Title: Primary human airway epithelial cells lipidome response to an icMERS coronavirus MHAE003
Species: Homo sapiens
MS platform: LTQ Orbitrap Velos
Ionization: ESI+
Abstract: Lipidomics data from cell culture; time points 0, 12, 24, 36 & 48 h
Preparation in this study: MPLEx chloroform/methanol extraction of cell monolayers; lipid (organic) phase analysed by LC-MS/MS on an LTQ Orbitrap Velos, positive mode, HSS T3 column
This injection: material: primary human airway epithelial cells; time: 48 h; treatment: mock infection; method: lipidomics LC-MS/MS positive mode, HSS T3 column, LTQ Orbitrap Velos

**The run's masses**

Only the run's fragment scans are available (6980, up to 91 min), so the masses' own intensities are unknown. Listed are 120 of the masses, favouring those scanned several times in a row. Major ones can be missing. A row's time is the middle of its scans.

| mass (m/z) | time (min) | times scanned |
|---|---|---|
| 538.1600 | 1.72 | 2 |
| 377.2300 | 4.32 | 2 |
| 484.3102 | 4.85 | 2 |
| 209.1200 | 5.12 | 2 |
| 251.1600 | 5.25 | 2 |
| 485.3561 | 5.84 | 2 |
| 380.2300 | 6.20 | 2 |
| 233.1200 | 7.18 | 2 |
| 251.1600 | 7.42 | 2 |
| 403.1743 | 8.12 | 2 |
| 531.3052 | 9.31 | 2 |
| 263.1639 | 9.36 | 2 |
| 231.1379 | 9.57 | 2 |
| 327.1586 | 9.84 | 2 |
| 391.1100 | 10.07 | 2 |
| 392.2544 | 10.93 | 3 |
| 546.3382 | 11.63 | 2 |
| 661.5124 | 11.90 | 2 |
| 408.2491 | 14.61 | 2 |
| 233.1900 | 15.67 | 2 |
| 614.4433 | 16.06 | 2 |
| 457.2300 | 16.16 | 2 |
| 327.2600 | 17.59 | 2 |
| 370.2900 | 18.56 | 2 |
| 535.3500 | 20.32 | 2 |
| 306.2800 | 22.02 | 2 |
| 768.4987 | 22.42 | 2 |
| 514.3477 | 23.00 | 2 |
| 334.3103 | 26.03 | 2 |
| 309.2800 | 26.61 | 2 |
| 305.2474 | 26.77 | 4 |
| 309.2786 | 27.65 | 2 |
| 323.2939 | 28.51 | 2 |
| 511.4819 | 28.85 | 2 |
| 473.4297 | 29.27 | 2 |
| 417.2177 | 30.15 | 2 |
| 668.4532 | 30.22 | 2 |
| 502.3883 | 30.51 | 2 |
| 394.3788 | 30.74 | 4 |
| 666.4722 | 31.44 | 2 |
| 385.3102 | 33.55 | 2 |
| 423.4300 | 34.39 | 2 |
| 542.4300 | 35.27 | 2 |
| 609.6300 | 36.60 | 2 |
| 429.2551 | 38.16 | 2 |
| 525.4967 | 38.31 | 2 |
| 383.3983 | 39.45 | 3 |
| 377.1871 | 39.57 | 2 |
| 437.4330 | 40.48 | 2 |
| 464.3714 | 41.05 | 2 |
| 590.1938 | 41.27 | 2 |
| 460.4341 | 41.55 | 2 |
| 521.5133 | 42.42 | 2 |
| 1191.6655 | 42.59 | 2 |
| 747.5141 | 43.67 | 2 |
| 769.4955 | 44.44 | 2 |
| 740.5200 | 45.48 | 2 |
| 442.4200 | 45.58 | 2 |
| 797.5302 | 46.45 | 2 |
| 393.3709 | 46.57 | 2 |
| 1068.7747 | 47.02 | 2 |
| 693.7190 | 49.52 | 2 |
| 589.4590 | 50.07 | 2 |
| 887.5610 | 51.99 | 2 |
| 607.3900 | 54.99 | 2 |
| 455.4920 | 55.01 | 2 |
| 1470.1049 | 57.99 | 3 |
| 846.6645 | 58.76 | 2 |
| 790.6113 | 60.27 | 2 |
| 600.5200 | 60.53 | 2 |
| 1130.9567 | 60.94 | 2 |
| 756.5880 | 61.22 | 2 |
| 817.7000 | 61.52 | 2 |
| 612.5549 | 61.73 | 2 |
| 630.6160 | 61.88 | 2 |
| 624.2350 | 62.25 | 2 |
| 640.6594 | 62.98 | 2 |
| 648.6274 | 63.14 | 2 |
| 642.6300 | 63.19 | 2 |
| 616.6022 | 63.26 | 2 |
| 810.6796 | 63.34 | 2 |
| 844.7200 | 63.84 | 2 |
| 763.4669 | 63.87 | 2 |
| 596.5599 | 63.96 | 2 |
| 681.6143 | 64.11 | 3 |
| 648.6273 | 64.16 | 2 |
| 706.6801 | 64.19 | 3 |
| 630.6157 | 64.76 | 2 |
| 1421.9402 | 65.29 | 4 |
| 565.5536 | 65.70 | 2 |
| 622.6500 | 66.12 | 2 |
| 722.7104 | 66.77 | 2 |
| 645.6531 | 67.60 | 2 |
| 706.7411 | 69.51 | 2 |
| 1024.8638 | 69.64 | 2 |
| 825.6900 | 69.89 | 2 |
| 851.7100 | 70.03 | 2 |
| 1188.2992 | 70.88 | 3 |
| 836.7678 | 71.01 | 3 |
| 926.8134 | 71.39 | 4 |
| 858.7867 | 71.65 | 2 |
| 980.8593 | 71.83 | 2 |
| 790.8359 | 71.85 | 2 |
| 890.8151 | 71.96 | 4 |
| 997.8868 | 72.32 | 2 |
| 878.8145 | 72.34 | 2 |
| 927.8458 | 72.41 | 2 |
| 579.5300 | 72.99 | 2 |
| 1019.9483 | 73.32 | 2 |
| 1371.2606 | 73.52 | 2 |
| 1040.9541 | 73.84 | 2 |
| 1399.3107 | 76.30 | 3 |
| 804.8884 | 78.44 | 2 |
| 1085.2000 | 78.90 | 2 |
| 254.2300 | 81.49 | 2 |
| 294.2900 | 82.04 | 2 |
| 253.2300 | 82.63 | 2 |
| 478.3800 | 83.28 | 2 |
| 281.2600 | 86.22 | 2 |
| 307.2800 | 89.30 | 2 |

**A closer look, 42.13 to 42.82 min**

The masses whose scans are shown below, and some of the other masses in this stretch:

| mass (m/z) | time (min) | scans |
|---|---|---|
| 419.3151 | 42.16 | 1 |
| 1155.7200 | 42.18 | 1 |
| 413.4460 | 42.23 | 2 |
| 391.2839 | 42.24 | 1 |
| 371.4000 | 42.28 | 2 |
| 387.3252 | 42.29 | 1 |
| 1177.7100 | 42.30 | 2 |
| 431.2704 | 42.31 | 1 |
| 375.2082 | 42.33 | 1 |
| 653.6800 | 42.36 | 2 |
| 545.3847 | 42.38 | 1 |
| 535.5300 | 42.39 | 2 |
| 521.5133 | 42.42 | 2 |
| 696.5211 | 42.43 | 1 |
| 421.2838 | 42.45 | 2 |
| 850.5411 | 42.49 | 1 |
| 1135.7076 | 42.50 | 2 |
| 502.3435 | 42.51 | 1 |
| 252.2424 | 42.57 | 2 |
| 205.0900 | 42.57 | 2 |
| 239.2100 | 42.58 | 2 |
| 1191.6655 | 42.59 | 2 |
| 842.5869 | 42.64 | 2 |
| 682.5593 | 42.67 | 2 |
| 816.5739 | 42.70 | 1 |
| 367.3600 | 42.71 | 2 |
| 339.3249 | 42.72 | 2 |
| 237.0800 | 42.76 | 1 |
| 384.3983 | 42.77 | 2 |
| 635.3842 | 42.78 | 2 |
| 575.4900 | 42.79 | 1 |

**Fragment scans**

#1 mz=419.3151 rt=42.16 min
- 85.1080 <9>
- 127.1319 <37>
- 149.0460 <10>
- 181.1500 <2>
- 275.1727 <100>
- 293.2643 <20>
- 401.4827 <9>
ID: Tentative composition C26H43O4+. A better scan would help confirm this. Much of the strong signal is not assigned to this ion.

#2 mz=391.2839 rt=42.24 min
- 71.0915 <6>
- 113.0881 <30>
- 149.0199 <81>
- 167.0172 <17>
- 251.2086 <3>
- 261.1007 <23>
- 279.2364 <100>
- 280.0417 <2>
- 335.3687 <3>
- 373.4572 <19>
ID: Tentative composition C24H39O4+. Much of the strong signal is not assigned to this ion.

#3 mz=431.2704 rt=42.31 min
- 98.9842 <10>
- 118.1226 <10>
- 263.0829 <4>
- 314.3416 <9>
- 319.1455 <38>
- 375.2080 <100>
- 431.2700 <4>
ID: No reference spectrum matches. Tentative formulas, best first: C25H39N2O2S+, score 0.08. Precursor loses C4H8 to 375.2080. Fragments with one fitting formula: 118.1226 C6H16NO+.

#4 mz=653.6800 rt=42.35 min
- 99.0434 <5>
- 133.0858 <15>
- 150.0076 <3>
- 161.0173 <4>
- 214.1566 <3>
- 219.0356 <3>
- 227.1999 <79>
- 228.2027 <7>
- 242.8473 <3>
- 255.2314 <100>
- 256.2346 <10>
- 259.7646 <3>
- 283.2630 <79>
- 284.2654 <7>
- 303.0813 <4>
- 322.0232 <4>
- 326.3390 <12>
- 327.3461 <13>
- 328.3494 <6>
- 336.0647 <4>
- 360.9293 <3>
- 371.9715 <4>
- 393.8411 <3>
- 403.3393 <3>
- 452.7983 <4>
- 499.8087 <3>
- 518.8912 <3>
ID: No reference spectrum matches. Tentative formulas, best first: C43H89O3+, score 0.59. The first would be C43H88O3 as [M+H]+.

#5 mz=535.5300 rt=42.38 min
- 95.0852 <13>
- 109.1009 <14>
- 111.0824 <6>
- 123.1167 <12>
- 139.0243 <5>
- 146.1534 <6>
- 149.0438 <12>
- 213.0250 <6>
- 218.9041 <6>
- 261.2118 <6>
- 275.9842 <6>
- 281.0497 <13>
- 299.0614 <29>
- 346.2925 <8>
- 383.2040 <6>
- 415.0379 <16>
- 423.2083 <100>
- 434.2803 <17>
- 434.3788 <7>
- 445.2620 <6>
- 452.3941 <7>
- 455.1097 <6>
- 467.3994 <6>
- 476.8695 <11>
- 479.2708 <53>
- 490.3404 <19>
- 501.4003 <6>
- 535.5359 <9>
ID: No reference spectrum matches. No confident formula. Fragments with one fitting formula: 146.1534 C8H20NO+, 123.1167 C9H15+, 109.1009 C8H13+, 95.0852 C7H11+.

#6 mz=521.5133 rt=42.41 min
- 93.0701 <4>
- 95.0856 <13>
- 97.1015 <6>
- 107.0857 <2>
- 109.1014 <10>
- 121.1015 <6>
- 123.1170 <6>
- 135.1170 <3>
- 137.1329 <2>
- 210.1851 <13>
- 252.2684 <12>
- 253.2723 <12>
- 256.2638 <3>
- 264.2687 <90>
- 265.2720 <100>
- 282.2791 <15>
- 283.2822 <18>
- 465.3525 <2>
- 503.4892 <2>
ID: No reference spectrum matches. No confident formula. Fragments with one fitting formula: 123.1170 C9H15+, 121.1015 C9H13+, 109.1014 C8H13+, 97.1015 C7H13+, 95.0856 C7H11+.

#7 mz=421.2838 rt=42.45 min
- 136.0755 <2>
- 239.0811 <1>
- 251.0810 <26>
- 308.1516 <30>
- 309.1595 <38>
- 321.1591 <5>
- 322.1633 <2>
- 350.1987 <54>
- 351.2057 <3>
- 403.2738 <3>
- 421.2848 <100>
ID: Likely formula C27H36N2O2 ([M+H]+, ion C27H37N2O2+). Estimated probability 0.81.
Possible structures for C27H36N2O2 [M+H]+ (probability):
- CCCCCCCCNc1ccc(NCCCCC)c2c1C(=O)c1ccccc1C2=O (in silico) (16%)
- CCCCC(CC)CNc1ccc(NCCC(C)C)c2c1C(=O)c1ccccc1C2=O (12%)
- something else (72%)

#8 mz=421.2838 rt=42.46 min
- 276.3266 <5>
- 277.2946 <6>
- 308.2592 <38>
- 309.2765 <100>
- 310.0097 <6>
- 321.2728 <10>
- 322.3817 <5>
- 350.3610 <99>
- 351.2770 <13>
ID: Tentative composition C27H37N2O2+. A better scan would help confirm this.

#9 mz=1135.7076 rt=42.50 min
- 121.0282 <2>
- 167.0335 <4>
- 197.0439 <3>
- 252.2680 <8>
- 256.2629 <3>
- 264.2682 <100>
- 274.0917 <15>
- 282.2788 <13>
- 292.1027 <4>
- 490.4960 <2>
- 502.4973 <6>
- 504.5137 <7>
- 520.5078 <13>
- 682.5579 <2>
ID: [M+H-H2O]+ of C57H104N2O21; a weak lead is GM3 d18:1/16:0, CCCCCCCCCCCCCC=CC(O)C(COC1OC(CO)C(OC2OC(CO)C(O)C(OC3(C(=O)O)CC(O)C(NC(C)=O)C(C(O)C(O)CO)O3)C2O)C(O)C1O)NC(=O)CCCCCCCCCCCCCCC or something close to it. Estimated probability 0.51. Class: Sphingolipids.
Possible structures for C57H104N2O21 [M+H-H2O]+ (probability):
- GM3 d18:1/16:0, CCCCCCCCCCCCCC=CC(O)C(COC1OC(CO)C(OC2OC(CO)C(O)C(OC3(C(=O)O)CC(O)C(NC(C)=O)C(C(O)C(O)CO)O3)C2O)C(O)C1O)NC(=O)CCCCCCCCCCCCCCC (30%)
- something else (70%)

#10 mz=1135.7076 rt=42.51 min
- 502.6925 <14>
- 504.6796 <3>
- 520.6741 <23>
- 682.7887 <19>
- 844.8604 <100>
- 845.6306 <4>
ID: Tentative composition C57H103N2O20+. A better scan would help confirm this. Much of the strong signal is not assigned to this ion.

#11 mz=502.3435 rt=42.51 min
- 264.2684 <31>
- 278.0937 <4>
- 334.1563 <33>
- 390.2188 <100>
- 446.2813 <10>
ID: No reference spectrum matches. Tentative formulas, best first: C30H49NO3P+, score 0.12.

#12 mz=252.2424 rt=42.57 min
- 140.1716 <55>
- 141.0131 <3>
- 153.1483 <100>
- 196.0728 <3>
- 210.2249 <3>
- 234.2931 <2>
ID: The ion is C15H30N3+. A better scan would help confirm this. Much of the strong signal is not assigned to this ion.

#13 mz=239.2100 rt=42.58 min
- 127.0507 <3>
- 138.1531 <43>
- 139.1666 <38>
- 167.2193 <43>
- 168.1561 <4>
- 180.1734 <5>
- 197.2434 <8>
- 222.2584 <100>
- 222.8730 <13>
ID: The ion is C14H27N2O+. A better scan would help confirm this. Much of the strong signal is not assigned to this ion.

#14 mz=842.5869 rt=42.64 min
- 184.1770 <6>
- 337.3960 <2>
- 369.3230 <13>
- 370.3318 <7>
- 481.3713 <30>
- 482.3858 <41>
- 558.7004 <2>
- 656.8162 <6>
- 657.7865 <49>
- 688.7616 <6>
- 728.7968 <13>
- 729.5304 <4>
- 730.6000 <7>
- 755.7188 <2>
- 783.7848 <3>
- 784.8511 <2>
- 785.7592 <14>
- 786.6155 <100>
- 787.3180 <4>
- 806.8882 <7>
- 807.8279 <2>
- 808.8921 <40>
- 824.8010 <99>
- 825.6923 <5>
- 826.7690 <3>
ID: Tentative composition C46H85NO10P+. A better scan would help confirm this. Much of the strong signal is not assigned to this ion.

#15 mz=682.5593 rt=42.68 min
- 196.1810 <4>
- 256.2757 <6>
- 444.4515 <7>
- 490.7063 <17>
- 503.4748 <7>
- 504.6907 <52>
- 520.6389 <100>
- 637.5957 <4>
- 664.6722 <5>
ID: The ion is C40H76NO7+. A better scan would help confirm this. Much of the strong signal is not assigned to this ion.

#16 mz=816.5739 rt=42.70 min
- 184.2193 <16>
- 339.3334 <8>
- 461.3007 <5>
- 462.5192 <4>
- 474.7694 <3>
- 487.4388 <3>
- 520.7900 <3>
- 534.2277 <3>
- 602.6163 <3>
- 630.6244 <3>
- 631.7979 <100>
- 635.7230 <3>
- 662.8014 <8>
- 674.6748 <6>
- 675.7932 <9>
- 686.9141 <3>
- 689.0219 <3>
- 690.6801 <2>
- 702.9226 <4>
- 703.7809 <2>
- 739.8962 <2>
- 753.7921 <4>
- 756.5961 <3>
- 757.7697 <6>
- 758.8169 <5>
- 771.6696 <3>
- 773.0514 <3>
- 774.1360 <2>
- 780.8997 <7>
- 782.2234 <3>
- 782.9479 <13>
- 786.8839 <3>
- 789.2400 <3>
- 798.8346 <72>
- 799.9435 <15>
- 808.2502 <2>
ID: Tentative composition C44H83NO10P+. A better scan would help confirm this. Much of the strong signal is not assigned to this ion.

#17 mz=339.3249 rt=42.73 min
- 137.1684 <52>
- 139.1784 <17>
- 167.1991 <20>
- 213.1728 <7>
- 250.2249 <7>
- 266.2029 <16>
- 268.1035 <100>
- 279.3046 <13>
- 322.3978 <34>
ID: Likely formula C22H42O2 ([M+H]+, ion C22H43O2+). Much of the strong signal is not assigned to this ion.

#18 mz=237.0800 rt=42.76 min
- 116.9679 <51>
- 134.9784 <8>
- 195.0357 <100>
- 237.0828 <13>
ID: Reads as inorganic or metal-containing ion. Estimated probability 0.93.

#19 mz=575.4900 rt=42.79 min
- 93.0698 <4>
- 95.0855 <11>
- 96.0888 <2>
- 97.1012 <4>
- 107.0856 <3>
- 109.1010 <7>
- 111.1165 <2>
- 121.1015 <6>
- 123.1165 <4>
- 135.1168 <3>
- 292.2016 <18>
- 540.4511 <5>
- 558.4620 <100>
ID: Likely formula C34H59N3O3 ([M+NH4]+, ion C34H63N4O3+). Estimated probability 0.77.
Possible structures for C34H59N3O3 [M+NH4]+ (probability):
- CCCCCCCCCCCCCCCCCC(=O)Nc1cc(NC(=O)C(C)(C)C)cc(NC(=O)C(C)(C)C)c1 (in silico) (10%)
- something else (90%)

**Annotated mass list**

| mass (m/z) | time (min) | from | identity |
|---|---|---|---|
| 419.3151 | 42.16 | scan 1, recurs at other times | tentatively C26H43O4+ (the spectrum may be mixed) (perhaps background, or a peak's tail) |
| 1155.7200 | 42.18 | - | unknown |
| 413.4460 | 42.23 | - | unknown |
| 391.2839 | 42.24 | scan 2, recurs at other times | tentatively C24H39O4+ (the spectrum may be mixed) (perhaps background, or a peak's tail) |
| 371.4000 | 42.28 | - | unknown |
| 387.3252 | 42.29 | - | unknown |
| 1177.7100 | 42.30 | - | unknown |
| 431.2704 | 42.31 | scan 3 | unknown |
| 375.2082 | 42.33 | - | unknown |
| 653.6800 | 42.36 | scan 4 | unknown |
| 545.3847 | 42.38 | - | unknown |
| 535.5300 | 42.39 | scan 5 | unknown |
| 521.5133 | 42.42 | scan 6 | unknown |
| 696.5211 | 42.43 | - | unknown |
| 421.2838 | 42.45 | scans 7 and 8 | probably C27H36N2O2 [M+H]+ |
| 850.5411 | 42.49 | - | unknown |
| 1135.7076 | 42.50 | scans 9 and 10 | tentatively GM3 d18:1/16:0 or an isomer, C57H104N2O21 [M+H-H2O]+ |
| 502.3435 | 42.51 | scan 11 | unknown |
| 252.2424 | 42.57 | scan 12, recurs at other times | probably C15H30N3+ (the spectrum may be mixed) (perhaps background, or a peak's tail) |
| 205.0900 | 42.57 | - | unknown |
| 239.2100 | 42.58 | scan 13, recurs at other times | probably C14H27N2O+ (the spectrum may be mixed) (perhaps background, or a peak's tail) |
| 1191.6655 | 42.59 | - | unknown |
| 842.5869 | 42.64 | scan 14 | tentatively C46H85NO10P+ (the spectrum may be mixed) |
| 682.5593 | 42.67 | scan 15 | probably C40H76NO7+ (the spectrum may be mixed) |
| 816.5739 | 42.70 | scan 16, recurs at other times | tentatively C44H83NO10P+ (the spectrum may be mixed) (perhaps background, or a peak's tail) |
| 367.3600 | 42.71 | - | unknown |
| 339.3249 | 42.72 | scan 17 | probably C22H42O2 [M+H]+ (the spectrum may be mixed) |
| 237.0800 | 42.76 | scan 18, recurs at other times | probably an inorganic or metal-containing ion (perhaps background, or a peak's tail) |
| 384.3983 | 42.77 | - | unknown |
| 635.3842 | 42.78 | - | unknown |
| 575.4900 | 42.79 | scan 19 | probably C34H59N3O3 [M+NH4]+ |